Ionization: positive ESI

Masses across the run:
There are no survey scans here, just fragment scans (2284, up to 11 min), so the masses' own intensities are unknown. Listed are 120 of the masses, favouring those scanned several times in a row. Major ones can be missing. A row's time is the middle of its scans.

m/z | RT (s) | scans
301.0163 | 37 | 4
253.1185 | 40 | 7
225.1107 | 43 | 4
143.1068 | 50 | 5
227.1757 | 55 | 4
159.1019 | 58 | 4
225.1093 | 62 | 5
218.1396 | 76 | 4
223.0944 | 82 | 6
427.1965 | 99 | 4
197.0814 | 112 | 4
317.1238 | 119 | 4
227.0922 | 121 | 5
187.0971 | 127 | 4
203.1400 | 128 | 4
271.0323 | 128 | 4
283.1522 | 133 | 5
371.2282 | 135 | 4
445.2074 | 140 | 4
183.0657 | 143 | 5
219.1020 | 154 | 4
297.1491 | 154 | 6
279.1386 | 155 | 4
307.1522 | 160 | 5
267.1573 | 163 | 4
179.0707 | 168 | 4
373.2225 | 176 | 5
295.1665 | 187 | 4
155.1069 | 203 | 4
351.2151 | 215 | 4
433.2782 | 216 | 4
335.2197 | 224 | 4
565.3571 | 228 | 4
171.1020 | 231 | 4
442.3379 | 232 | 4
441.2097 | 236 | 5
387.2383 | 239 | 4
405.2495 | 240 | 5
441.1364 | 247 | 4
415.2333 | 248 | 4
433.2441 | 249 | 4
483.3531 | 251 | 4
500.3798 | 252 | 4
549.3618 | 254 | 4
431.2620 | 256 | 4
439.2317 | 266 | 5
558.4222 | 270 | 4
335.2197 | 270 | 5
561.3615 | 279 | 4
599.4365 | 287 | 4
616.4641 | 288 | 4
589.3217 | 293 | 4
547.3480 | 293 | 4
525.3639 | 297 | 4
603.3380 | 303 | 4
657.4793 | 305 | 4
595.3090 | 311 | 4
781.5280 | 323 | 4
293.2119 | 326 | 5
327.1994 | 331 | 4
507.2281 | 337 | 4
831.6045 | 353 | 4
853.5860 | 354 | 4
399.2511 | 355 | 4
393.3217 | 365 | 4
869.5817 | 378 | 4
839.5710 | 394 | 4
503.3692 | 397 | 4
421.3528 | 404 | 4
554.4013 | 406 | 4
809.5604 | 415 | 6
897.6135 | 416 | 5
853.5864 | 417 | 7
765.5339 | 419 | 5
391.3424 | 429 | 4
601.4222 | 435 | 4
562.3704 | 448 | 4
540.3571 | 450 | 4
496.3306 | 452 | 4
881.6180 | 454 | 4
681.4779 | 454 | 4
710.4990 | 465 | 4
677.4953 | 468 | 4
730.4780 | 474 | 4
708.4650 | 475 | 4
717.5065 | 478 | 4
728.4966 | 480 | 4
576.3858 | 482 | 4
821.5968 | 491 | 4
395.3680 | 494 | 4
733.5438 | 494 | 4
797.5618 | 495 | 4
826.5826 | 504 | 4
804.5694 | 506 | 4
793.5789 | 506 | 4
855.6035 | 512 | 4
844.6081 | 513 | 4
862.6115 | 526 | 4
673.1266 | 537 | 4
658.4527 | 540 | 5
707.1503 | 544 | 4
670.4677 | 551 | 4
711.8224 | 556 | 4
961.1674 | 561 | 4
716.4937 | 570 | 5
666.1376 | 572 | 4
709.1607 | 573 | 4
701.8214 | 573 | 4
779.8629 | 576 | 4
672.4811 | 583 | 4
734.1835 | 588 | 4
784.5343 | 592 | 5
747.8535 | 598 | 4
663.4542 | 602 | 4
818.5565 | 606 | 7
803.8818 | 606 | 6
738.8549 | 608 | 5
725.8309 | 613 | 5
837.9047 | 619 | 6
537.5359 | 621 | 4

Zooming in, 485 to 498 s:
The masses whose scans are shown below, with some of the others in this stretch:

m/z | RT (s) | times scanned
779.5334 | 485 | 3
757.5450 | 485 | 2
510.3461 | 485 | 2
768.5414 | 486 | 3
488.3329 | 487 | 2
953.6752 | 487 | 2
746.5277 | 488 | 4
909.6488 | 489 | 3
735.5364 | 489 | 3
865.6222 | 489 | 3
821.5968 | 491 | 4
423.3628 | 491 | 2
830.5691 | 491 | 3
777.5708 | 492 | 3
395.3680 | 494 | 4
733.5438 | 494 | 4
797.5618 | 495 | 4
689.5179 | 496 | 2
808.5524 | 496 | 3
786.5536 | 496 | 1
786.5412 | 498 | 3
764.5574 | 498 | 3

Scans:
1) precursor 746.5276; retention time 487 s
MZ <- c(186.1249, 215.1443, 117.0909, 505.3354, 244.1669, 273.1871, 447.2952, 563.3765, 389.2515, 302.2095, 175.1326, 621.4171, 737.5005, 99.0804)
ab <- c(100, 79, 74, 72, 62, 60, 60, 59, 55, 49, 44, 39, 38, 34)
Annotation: Fragments with one fitting formula: 117.0909 C6H13O2+, 99.0804 C6H11O+. No confident formula. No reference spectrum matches.

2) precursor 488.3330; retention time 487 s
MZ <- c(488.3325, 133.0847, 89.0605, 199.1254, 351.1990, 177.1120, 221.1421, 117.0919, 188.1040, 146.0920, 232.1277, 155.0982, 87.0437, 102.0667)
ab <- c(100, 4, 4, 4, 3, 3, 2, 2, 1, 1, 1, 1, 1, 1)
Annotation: Fragments with one fitting formula: 146.0920 C5H12N3O2+, 87.0437 C4H7O2+. No confident formula. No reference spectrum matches.

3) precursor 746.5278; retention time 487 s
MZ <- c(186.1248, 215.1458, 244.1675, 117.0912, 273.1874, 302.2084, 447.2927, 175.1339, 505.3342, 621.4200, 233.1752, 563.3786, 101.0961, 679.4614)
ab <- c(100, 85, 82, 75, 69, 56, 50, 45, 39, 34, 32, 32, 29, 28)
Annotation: Fragments with one fitting formula: 117.0912 C6H13O2+, 101.0961 C6H13O+. No confident formula. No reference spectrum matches.

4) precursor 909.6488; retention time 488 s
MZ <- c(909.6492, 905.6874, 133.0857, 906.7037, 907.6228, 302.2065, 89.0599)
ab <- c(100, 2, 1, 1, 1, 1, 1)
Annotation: Best ion formula, uncertain: C46H94NaO15+. Another ion of the same compound would help confirm this.

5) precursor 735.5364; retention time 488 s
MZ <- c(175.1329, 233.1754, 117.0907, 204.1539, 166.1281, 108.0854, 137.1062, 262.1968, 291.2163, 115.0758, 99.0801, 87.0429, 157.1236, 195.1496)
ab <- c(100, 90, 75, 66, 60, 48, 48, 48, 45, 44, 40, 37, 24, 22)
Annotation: Fragments with one fitting formula: 117.0907 C6H13O2+, 115.0758 C6H11O2+, 99.0801 C6H11O+. No confident formula. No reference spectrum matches.

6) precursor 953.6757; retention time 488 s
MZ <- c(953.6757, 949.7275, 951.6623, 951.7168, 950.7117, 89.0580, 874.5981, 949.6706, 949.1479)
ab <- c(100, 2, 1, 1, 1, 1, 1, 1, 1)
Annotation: Best ion formula, uncertain: C48H98NaO16+. Another ion of the same compound would help confirm this.

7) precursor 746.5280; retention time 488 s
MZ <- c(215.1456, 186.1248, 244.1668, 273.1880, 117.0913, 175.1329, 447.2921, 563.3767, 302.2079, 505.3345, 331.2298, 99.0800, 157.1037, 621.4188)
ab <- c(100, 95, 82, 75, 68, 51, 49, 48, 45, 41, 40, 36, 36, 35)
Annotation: Fragments with one fitting formula: 117.0913 C6H13O2+. No confident formula. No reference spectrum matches.

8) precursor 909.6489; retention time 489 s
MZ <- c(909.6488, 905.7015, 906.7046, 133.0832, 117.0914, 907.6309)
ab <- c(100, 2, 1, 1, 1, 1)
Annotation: Best ion formula, uncertain: C46H94NaO15+. Another ion of the same compound would help confirm this.

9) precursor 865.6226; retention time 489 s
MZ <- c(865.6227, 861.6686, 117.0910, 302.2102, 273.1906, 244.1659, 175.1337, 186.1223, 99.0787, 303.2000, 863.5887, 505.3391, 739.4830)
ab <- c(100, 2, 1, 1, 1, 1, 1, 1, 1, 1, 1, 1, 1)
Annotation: Best ion formula, uncertain: C44H90NaO14+. Another ion of the same compound would help confirm this.

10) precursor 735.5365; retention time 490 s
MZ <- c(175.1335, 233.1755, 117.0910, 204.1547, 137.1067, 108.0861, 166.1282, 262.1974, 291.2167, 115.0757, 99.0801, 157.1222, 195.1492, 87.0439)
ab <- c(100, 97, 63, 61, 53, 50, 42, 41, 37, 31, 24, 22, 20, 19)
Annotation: Fragments with one fitting formula: 157.1222 C9H17O2+, 137.1067 C8H13N2+, 117.0910 C6H13O2+, 115.0757 C6H11O2+, 99.0801 C6H11O+, 87.0439 C4H7O2+. No confident formula. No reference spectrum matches.

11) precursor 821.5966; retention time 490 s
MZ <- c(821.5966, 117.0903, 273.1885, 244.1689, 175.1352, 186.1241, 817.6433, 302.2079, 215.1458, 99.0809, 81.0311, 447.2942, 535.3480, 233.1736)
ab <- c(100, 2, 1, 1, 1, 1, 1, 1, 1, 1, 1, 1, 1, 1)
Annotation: Best ion formula, uncertain: C42H86NaO13+. Another ion of the same compound would help confirm this.

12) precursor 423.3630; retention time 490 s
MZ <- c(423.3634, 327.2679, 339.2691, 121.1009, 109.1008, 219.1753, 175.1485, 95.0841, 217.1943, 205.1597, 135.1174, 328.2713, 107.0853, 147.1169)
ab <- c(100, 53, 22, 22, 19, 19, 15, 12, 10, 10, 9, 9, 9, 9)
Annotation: Likely formula C30H46O ([M+H]+, ion C30H47O+). (p = 0.84).
Annotated peaks:
- 107.0853: C8H11+
- 109.1008: C8H13+
- 121.1009: C9H13+
- 135.1174: C10H15+
- 147.1169: C11H15+
- 175.1485: C13H19+
- 217.1943: C16H25+
- 327.2679: C23H35O+ loss of C7H12
- 339.2691: C24H35O+ loss of C6H12
- 423.3634: C30H47O+ precursor

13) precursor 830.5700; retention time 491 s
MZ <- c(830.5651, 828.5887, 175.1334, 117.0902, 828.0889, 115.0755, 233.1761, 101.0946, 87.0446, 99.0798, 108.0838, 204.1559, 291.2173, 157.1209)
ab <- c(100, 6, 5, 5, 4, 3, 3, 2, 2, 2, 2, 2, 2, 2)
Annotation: Fragments with one fitting formula: 115.0755 C6H11O2+, 87.0446 C4H7O2+. No confident formula. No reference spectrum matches.

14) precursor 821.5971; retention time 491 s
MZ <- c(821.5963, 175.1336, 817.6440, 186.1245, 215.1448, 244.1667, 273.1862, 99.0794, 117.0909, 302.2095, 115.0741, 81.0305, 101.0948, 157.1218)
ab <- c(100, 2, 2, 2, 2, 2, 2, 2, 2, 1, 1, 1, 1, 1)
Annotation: Best ion formula, uncertain: C42H86NaO13+. Another ion of the same compound would help confirm this.

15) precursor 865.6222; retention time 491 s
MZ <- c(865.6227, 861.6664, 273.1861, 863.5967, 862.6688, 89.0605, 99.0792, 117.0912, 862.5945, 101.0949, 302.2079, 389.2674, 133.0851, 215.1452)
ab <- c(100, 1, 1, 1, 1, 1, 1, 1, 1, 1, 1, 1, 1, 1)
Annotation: Best ion formula, uncertain: C44H90NaO14+. Another ion of the same compound would help confirm this.

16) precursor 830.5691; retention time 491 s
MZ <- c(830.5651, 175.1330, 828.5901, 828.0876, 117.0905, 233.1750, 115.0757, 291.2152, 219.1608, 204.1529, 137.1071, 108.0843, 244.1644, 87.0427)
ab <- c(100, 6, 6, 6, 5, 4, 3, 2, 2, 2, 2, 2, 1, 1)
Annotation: Fragments with one fitting formula: 137.1071 C8H13N2+, 115.0757 C6H11O2+. No confident formula. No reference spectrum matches.

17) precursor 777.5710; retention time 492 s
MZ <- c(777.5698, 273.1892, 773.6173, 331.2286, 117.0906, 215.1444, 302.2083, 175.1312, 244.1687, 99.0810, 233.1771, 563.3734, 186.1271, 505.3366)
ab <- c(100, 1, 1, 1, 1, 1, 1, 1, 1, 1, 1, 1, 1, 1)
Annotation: Best ion formula, uncertain: C40H82NaO12+. Another ion of the same compound would help confirm this.

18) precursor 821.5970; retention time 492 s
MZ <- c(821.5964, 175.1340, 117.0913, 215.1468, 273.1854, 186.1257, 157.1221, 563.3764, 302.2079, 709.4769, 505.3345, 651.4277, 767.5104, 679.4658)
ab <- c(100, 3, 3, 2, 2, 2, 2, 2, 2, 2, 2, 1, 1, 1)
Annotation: Best ion formula, uncertain: C42H86NaO13+. Another ion of the same compound would help confirm this. (p = 0.78).
Annotated peaks:
- 117.0913: C6H13O2+
- 157.1221: C9H17O2+
- 273.1854: C18H25O2+
- 505.3345: C24H50NaO9+
- 563.3764: C27H56NaO10+
- 651.4277: C31H64NaO12+
- 821.5964: C42H86NaO13+ precursor

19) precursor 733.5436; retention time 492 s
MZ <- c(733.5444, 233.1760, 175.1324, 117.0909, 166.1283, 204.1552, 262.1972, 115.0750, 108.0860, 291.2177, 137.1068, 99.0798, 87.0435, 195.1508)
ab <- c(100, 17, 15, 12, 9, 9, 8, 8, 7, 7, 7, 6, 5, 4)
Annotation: Best ion formula, uncertain: C38H78NaO11+. Another ion of the same compound would help confirm this.

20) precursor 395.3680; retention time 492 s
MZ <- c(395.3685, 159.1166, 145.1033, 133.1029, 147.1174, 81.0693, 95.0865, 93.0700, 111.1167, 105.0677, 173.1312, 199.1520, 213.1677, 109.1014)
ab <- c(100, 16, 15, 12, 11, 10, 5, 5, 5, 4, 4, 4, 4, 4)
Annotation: Ion formula C29H47+; adduct and structure open. A better scan would help confirm this.

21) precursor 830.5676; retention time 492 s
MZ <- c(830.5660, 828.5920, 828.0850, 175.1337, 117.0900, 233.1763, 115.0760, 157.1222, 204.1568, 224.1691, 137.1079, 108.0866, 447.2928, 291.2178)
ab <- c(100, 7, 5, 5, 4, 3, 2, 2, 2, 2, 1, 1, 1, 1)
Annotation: Fragments with one fitting formula: 157.1222 C9H17O2+. No confident formula. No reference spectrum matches.

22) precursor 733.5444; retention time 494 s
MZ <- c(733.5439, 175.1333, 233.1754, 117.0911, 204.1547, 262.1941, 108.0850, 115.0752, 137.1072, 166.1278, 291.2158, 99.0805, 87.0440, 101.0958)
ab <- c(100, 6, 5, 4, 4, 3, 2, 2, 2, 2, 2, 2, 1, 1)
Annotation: Tentatively CCCCCCCCCCCCCCCCCCOCCOCCOCCOCCOCCOCCOCCOCCOCCOCCO or a related isomer (C38H78O11, [M+Na]+). (p = 0.50). Likely class: Organooxygen compounds. Another ion of the same compound would help confirm this.
Annotated peaks:
- 87.0440: C4H7O2+
- 99.0805: C6H11O+
- 101.0958: C6H13O+
- 115.0752: C6H11O2+
- 117.0911: C6H13O2+
- 175.1333: C9H19O3+
- 233.1754: C12H25O4+
- 291.2158: C15H31O5+
- 733.5439: C38H78NaO11+ precursor

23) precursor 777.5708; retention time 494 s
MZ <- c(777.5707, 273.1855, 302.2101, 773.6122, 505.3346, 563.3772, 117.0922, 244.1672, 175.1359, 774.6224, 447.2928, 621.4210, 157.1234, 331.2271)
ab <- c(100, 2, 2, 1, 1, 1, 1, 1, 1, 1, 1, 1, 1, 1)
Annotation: Best ion formula, uncertain: C40H82NaO12+. Another ion of the same compound would help confirm this.

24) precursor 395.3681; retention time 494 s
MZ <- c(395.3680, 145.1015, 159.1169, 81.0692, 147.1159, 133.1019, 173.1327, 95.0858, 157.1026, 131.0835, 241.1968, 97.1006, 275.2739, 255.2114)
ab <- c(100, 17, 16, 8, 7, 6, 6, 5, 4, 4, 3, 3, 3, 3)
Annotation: Best ion formula, uncertain: C29H47+. (p = 0.88). Likely class: Steroids and steroid derivatives.
Annotated peaks:
- 81.0692: C6H9+
- 95.0858: C7H11+
- 97.1006: C7H13+
- 133.1019: C10H13+
- 145.1015: C11H13+
- 147.1159: C11H15+
- 159.1169: C12H15+
- 173.1327: C13H17+
- 255.2114: C19H27+
- 275.2739: C20H35+
- 395.3680: C29H47+ precursor
Structure candidates, most likely first:
- Ikshusterol, CCC(CCC(C)C1CCC2C3C(O)C=C4CC(O)CCC4(C)C3CCC12C)C(C)C as [M+H-2H2O]+, p=0.19
- Stigmast-4-ene-3,6-diol, CCC(CCC(C)C1CCC2C3CC(O)C4=CC(O)CCC4(C)C3CCC12C)C(C)C as [M+H-2H2O]+, p=0.04
- CCC(CCC(C)C1CCC2C3C=CC4=CC=CCC4(C)C3CCC12C)C(C)C as [M+H]+, p=0.04
- something else, p=0.73

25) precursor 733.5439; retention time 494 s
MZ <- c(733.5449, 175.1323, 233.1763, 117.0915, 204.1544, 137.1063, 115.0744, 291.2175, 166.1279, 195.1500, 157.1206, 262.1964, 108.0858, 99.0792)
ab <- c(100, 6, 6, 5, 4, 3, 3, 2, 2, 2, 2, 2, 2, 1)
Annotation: Ion formula C38H78NaO11+; adduct and structure open. Another ion of the same compound would help confirm this.

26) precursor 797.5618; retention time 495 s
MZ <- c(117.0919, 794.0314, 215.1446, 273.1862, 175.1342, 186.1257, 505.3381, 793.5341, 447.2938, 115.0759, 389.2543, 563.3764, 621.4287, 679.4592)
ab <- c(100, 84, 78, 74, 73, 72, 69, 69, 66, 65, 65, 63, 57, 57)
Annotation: Fragments with one fitting formula: 115.0759 C6H11O2+. No confident formula. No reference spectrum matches.

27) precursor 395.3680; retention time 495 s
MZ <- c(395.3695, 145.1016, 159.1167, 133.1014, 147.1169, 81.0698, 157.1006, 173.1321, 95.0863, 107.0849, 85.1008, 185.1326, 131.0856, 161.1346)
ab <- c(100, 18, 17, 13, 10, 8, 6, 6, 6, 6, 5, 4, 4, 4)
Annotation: Ranked ion formulas (unconfirmed): C29H47+ 0.58. Under C29H47+: assigned ions: 185.1326 C14H17+, 173.1321 C13H17+, 159.1167 C12H15+, 157.1006 C12H13+, 147.1169 C11H15+, 145.1016 C11H13+, 133.1014 C10H13+, 131.0856 C10H11+, 107.0849 C8H11+, 95.0863 C7H11+, 85.1008 C6H13+, 81.0698 C6H9+. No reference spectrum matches.

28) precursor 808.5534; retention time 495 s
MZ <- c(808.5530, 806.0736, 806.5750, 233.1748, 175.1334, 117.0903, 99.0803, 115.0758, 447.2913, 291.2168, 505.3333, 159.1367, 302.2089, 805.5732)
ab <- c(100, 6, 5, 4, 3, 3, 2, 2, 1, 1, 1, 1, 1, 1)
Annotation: Fragments with one fitting formula: 115.0758 C6H11O2+, 99.0803 C6H11O+. No confident formula. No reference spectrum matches.

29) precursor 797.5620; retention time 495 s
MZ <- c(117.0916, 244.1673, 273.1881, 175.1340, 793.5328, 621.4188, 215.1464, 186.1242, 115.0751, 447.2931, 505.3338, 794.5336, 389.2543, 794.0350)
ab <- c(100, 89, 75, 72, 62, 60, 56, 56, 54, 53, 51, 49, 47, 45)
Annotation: Fragments with one fitting formula: 117.0916 C6H13O2+, 115.0751 C6H11O2+. No confident formula. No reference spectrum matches.

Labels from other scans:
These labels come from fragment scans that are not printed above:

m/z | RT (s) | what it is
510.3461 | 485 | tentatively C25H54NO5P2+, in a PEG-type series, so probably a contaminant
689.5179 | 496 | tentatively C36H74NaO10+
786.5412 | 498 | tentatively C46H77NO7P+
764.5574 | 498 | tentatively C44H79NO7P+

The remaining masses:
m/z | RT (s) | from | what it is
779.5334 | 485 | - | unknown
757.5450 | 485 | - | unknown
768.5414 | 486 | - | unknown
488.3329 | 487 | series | probably an ethoxylated polymer, one of a series with steps of C2H4O
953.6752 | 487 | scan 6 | tentatively C48H98NaO16+
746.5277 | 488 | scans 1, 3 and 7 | unknown
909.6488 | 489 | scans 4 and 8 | tentatively C46H94NaO15+
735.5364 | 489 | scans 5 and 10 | unknown
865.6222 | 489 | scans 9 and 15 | tentatively C44H90NaO14+
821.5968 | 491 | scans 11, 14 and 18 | tentatively C42H86NaO13+
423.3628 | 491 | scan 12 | probably C30H46O [M+H]+
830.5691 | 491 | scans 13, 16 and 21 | unknown
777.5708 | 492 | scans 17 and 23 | tentatively C40H82NaO12+
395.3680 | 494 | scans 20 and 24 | probably C29H47+
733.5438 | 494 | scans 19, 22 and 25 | tentatively CCCCCCCCCCCCCCCCCCOCCOCCOCCOCCOCCOCCOCCOCCOCCOCCO or an isomer, C38H78O11 [M+Na]+, usually a lab contaminant
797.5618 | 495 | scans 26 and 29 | unknown
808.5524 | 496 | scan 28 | unknown
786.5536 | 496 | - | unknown